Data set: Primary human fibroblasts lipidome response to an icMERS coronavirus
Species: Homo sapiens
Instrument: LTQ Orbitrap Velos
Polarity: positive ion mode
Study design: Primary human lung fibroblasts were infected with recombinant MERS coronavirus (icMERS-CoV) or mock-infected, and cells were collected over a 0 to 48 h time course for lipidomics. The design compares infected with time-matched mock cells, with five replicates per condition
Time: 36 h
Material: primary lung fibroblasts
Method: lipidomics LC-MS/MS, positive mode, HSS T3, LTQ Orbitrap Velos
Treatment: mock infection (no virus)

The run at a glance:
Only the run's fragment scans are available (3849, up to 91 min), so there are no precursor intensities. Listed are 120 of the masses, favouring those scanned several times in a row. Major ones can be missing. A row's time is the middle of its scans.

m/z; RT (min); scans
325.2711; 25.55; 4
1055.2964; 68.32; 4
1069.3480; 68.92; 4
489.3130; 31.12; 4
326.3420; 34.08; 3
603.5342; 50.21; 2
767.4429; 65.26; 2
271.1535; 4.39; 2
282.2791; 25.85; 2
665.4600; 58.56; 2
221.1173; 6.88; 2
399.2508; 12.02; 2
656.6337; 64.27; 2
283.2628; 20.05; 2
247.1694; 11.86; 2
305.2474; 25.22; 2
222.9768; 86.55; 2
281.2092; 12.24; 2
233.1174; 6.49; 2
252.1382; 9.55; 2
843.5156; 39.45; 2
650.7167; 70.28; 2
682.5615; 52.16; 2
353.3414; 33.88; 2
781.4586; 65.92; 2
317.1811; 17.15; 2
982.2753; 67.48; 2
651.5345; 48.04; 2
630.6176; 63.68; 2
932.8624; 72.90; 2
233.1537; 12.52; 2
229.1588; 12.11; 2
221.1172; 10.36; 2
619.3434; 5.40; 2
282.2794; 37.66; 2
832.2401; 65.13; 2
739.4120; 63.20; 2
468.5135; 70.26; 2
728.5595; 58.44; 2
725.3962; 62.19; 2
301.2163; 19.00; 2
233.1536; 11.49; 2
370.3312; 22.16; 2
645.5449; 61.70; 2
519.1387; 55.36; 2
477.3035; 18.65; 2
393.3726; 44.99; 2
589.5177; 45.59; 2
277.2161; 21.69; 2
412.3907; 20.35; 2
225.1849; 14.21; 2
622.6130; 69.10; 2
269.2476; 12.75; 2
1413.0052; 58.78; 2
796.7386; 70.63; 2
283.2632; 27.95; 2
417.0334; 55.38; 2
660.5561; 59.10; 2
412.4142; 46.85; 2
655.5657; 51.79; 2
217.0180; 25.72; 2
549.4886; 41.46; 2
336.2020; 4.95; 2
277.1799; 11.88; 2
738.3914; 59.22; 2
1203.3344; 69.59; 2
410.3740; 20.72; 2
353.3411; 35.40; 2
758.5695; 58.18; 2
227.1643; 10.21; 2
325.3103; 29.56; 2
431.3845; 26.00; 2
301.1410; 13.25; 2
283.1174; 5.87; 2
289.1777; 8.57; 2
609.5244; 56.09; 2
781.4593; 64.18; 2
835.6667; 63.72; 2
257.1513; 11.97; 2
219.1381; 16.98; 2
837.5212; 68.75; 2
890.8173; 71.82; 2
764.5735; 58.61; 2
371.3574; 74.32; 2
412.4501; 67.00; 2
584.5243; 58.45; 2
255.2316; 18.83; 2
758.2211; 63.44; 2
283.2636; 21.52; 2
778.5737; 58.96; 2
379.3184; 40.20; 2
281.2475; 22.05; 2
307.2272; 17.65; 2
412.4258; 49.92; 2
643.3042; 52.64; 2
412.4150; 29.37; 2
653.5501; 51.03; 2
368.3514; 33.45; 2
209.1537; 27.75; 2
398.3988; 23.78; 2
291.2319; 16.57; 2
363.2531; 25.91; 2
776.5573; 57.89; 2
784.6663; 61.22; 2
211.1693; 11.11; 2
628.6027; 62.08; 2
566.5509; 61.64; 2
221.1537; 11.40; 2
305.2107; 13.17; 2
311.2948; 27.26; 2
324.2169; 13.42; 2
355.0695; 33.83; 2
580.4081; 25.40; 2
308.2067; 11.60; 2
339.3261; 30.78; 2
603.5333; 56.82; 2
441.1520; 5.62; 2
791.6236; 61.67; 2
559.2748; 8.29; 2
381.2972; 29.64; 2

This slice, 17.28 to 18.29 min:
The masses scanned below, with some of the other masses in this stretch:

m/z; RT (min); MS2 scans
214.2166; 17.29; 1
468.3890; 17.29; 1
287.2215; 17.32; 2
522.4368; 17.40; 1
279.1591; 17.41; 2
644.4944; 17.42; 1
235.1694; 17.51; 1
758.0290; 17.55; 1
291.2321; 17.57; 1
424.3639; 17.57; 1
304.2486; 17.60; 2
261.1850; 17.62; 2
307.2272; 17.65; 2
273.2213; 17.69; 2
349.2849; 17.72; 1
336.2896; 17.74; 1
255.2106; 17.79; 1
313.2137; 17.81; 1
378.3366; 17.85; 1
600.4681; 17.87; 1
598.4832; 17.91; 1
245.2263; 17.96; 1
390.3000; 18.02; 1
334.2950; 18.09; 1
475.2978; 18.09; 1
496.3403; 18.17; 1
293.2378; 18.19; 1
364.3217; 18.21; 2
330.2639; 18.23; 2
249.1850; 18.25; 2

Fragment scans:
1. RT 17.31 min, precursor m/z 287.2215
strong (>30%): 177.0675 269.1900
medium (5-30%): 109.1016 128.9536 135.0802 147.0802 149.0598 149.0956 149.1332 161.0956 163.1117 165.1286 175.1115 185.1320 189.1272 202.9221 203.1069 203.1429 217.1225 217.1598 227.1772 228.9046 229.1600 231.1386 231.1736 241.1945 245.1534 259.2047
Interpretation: The ion is C16H31O4+. This scan alone may not settle the call.

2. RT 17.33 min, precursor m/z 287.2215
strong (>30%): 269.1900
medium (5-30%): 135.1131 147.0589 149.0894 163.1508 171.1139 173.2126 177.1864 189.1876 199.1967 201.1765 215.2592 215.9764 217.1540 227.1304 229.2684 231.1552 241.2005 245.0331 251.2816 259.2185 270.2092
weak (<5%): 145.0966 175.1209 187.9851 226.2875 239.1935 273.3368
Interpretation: Ion formula probably C16H31O4+. Some main peaks are unassigned, so the spectrum may be mixed.

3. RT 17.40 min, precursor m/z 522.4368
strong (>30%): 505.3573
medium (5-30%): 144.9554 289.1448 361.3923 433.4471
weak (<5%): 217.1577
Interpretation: Ion formula probably C28H60NO7+. This ion alone may not settle the call. Some main peaks are unassigned, so the spectrum may be mixed.

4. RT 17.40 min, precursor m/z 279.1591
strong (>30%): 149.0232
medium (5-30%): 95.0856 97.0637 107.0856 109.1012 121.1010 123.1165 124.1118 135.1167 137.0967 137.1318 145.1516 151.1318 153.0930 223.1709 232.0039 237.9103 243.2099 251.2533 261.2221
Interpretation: C16H23O4+; most likely C16H22O4 as [M+H]+. No structure assigned. Confidence 0.95. Class: Benzene and substituted derivatives.
Peak formulas, by exact mass: m/z 95.0856 C7H11+; m/z 107.0856 C8H11+; m/z 109.1012 C8H13+; m/z 121.1010 C9H13+; m/z 123.1165 C9H15+; m/z 135.1167 C10H15+; m/z 137.0967 C9H13O+; m/z 137.1318 C10H17+; m/z 149.0232 C8H5O3+

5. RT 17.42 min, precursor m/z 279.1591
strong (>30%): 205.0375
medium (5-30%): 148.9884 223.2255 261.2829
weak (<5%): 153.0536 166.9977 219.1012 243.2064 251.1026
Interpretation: The ion is C16H23O4+. This scan alone may not settle the call. Some main peaks are unassigned, so the spectrum may be mixed.

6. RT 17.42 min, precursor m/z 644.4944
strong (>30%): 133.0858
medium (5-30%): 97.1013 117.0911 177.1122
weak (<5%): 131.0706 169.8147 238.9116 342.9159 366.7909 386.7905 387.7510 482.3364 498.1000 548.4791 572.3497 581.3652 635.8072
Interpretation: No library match. No formula scored well. By mass alone: 133.0858 C6H13O3+, 117.0911 C6H13O2+, 97.1013 C7H13+. Possible markers: 133.0858 (polyethylene glycol unit).

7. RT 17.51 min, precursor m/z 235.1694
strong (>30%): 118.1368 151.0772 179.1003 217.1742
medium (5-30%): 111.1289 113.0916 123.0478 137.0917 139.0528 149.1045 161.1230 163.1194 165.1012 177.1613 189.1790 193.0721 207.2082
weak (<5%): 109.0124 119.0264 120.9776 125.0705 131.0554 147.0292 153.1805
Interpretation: The ion is C15H23O2+. This scan alone may not settle the call. Some main peaks are unassigned, so the spectrum may be mixed.

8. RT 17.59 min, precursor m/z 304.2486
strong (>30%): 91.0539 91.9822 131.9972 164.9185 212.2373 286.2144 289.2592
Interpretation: Ion formula probably C16H34NO4+. This scan alone may not settle the call. Confidence 0.79.
Peak formulas, by exact mass: m/z 91.0539 C7H7+; m/z 212.2373 C14H30N+

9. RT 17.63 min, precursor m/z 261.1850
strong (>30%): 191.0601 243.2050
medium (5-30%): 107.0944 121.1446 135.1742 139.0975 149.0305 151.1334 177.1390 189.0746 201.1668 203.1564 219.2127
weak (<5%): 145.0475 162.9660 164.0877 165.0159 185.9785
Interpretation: The ion is C17H25O2+. This scan alone may not settle the call. Some main peaks are unassigned, so the spectrum may be mixed.

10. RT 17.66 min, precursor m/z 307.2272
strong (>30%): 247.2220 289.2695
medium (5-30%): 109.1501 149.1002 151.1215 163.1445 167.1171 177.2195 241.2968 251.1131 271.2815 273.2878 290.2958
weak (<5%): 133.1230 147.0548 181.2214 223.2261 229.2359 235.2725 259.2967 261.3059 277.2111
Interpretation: The ion is C19H31O3+. This scan alone may not settle the call. Some main peaks are unassigned, so the spectrum may be mixed.

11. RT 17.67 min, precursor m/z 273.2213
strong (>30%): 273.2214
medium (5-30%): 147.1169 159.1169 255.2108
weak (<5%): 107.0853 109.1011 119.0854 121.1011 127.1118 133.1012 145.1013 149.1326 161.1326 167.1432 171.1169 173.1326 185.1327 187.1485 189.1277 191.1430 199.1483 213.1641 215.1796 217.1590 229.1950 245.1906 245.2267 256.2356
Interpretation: The ion is C19H29O+. Confidence 1.00.
Peak formulas, by exact mass: m/z 107.0853 C8H11+; m/z 109.1011 C8H13+; m/z 119.0854 C9H11+; m/z 121.1011 C9H13+; m/z 127.1118 C8H15O+; m/z 133.1012 C10H13+; m/z 145.1013 C11H13+; m/z 147.1169 C11H15+; m/z 149.1326 C11H17+; m/z 159.1169 C12H15+; m/z 161.1326 C12H17+; m/z 167.1432 C11H19O+; m/z 171.1169 C13H15+; m/z 173.1326 C13H17+; m/z 185.1327 C14H17+; m/z 187.1485 C14H19+; m/z 189.1277 C13H17O+; m/z 191.1430 C13H19O+; m/z 199.1483 C15H19+; m/z 213.1641 C16H21+; m/z 215.1796 C16H23+; m/z 217.1590 C15H21O+; m/z 229.1950 C17H25+; m/z 245.1906 C17H25O+; m/z 245.2267 C18H29+; m/z 255.2108 C19H27+; m/z 273.2214 precursor

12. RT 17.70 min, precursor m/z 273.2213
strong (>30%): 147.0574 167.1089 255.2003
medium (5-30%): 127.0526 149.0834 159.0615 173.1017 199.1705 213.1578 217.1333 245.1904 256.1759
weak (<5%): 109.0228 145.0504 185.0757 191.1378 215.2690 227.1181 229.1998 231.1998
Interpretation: The ion is C19H29O+. This scan alone may not settle the call. Some main peaks are unassigned, so the spectrum may be mixed.

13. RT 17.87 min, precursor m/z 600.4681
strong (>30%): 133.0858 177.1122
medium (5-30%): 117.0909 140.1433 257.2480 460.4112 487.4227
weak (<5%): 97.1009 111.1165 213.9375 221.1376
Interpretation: Likely Polidocanol, CCCCCCCCCCCCOCCOCCOCCOCCOCCOCCOCCOCCOCCO or a close isomer (C30H62O10, [M+NH4]+). Confidence 0.87.
Peak formulas, by exact mass: m/z 97.1009 C7H13+; m/z 117.0909 C6H13O2+; m/z 133.0858 C6H13O3+; m/z 177.1122 C8H17O4+; m/z 221.1376 C10H21O5+; m/z 257.2480 C16H33O2+

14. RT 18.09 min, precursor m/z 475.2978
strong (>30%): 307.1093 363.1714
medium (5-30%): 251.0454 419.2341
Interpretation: C28H44O4P+; most likely C28H43O4P as [M+H]+. No structure assigned. Confidence 0.99.
Chance of each structure for C28H43O4P [M+H]+: bis(2,4-ditert-butylphenyl) hydrogen phosphate, CC(C)(C)c1ccc(OP(=O)(O)Oc2ccc(C(C)(C)C)cc2C(C)(C)C)c(C(C)(C)C)c1 35%; not listed 65%
Peak formulas, by exact mass: m/z 307.1093 C16H20O4P+; m/z 363.1714 C20H28O4P+; m/z 419.2341 C24H36O4P+

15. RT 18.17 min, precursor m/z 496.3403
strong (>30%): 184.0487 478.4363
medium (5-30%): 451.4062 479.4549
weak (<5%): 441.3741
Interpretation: Ion formula probably C24H51NO7P+. Some main peaks are unassigned, so the spectrum may be mixed.

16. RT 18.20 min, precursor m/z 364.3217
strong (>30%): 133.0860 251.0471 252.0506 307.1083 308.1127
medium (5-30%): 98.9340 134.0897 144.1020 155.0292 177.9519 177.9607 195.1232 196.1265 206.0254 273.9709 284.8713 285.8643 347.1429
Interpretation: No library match. No formula scored well. By mass alone: 144.1020 C7H14NO2+, 133.0860 C6H13O3+. Possible markers: 133.0860 (polyethylene glycol unit).

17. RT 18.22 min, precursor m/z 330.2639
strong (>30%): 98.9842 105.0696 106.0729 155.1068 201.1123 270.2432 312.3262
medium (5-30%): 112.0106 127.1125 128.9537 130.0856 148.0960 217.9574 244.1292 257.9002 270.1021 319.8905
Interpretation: The ion is C18H36NO4+. Confidence 0.93.
Chance of each structure for C18H35NO4 [M+H]+: 3-[2-carboxyethyl(dodecyl)amino]propanoic acid, CCCCCCCCCCCCN(CCC(=O)O)CCC(=O)O 13%; not listed 87%
Peak formulas, by exact mass: m/z 105.0696 C8H9+; m/z 127.1125 C8H15O+; m/z 130.0856 C6H12NO2+; m/z 148.0960 C6H14NO3+; m/z 155.1068 C9H15O2+; m/z 201.1123 C10H17O4+; m/z 270.2432 C16H32NO2+

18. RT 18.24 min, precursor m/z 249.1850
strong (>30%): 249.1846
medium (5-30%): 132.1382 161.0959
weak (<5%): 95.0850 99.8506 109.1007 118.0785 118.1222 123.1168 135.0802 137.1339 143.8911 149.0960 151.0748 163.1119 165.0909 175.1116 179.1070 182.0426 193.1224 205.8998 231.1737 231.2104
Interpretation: The ion is C16H25O2+. Confidence 0.95.
Peak formulas, by exact mass: m/z 95.0850 C7H11+; m/z 109.1007 C8H13+; m/z 123.1168 C9H15+; m/z 135.0802 C9H11O+; m/z 149.0960 C10H13O+; m/z 151.0748 C9H11O2+; m/z 161.0959 C11H13O+; m/z 163.1119 C11H15O+; m/z 165.0909 C10H13O2+; m/z 175.1116 C12H15O+; m/z 179.1070 C11H15O2+; m/z 193.1224 C12H17O2+; m/z 231.1737 C16H23O+; m/z 249.1846 precursor

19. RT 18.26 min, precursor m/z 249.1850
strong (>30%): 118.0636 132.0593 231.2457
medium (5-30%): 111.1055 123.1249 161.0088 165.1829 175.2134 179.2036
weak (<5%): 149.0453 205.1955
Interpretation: The ion is C16H25O2+. This scan alone may not settle the call. Some main peaks are unassigned, so the spectrum may be mixed.

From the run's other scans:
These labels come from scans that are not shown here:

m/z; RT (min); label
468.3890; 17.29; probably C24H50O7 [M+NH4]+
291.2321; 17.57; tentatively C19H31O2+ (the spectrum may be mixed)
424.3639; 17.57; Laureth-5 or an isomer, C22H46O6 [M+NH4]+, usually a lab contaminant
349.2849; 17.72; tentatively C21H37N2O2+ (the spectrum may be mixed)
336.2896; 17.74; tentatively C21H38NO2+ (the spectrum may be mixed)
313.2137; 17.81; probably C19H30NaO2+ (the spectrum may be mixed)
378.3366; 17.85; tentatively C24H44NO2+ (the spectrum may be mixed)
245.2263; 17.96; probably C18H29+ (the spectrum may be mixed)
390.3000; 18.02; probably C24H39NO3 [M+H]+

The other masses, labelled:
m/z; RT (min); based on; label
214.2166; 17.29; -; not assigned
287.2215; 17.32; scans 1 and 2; probably C16H31O4+
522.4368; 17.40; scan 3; tentatively C28H60NO7+ (the spectrum may be mixed)
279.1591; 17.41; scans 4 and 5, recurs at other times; probably C16H22O4 [M+H]+ (perhaps background, or a peak's tail)
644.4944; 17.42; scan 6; not assigned
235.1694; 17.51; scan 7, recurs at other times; probably C15H23O2+ (the spectrum may be mixed) (perhaps background, or a peak's tail)
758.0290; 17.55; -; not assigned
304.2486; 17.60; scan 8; tentatively C16H34NO4+
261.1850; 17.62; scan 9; probably C17H25O2+ (the spectrum may be mixed)
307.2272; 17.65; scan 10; probably C19H31O3+ (the spectrum may be mixed)
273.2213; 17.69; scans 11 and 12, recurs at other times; C19H29O+ (perhaps background, or a peak's tail)
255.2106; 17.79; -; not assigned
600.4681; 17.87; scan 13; likely Polidocanol or an isomer, C30H62O10 [M+NH4]+, usually a lab contaminant
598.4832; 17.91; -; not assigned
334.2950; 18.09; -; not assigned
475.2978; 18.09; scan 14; probably C28H43O4P [M+H]+
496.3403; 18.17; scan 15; tentatively C24H51NO7P+ (the spectrum may be mixed)
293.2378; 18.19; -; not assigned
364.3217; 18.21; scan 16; not assigned
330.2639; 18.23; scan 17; C18H36NO4+
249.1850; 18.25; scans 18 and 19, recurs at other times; C16H25O2+ (perhaps background, or a peak's tail)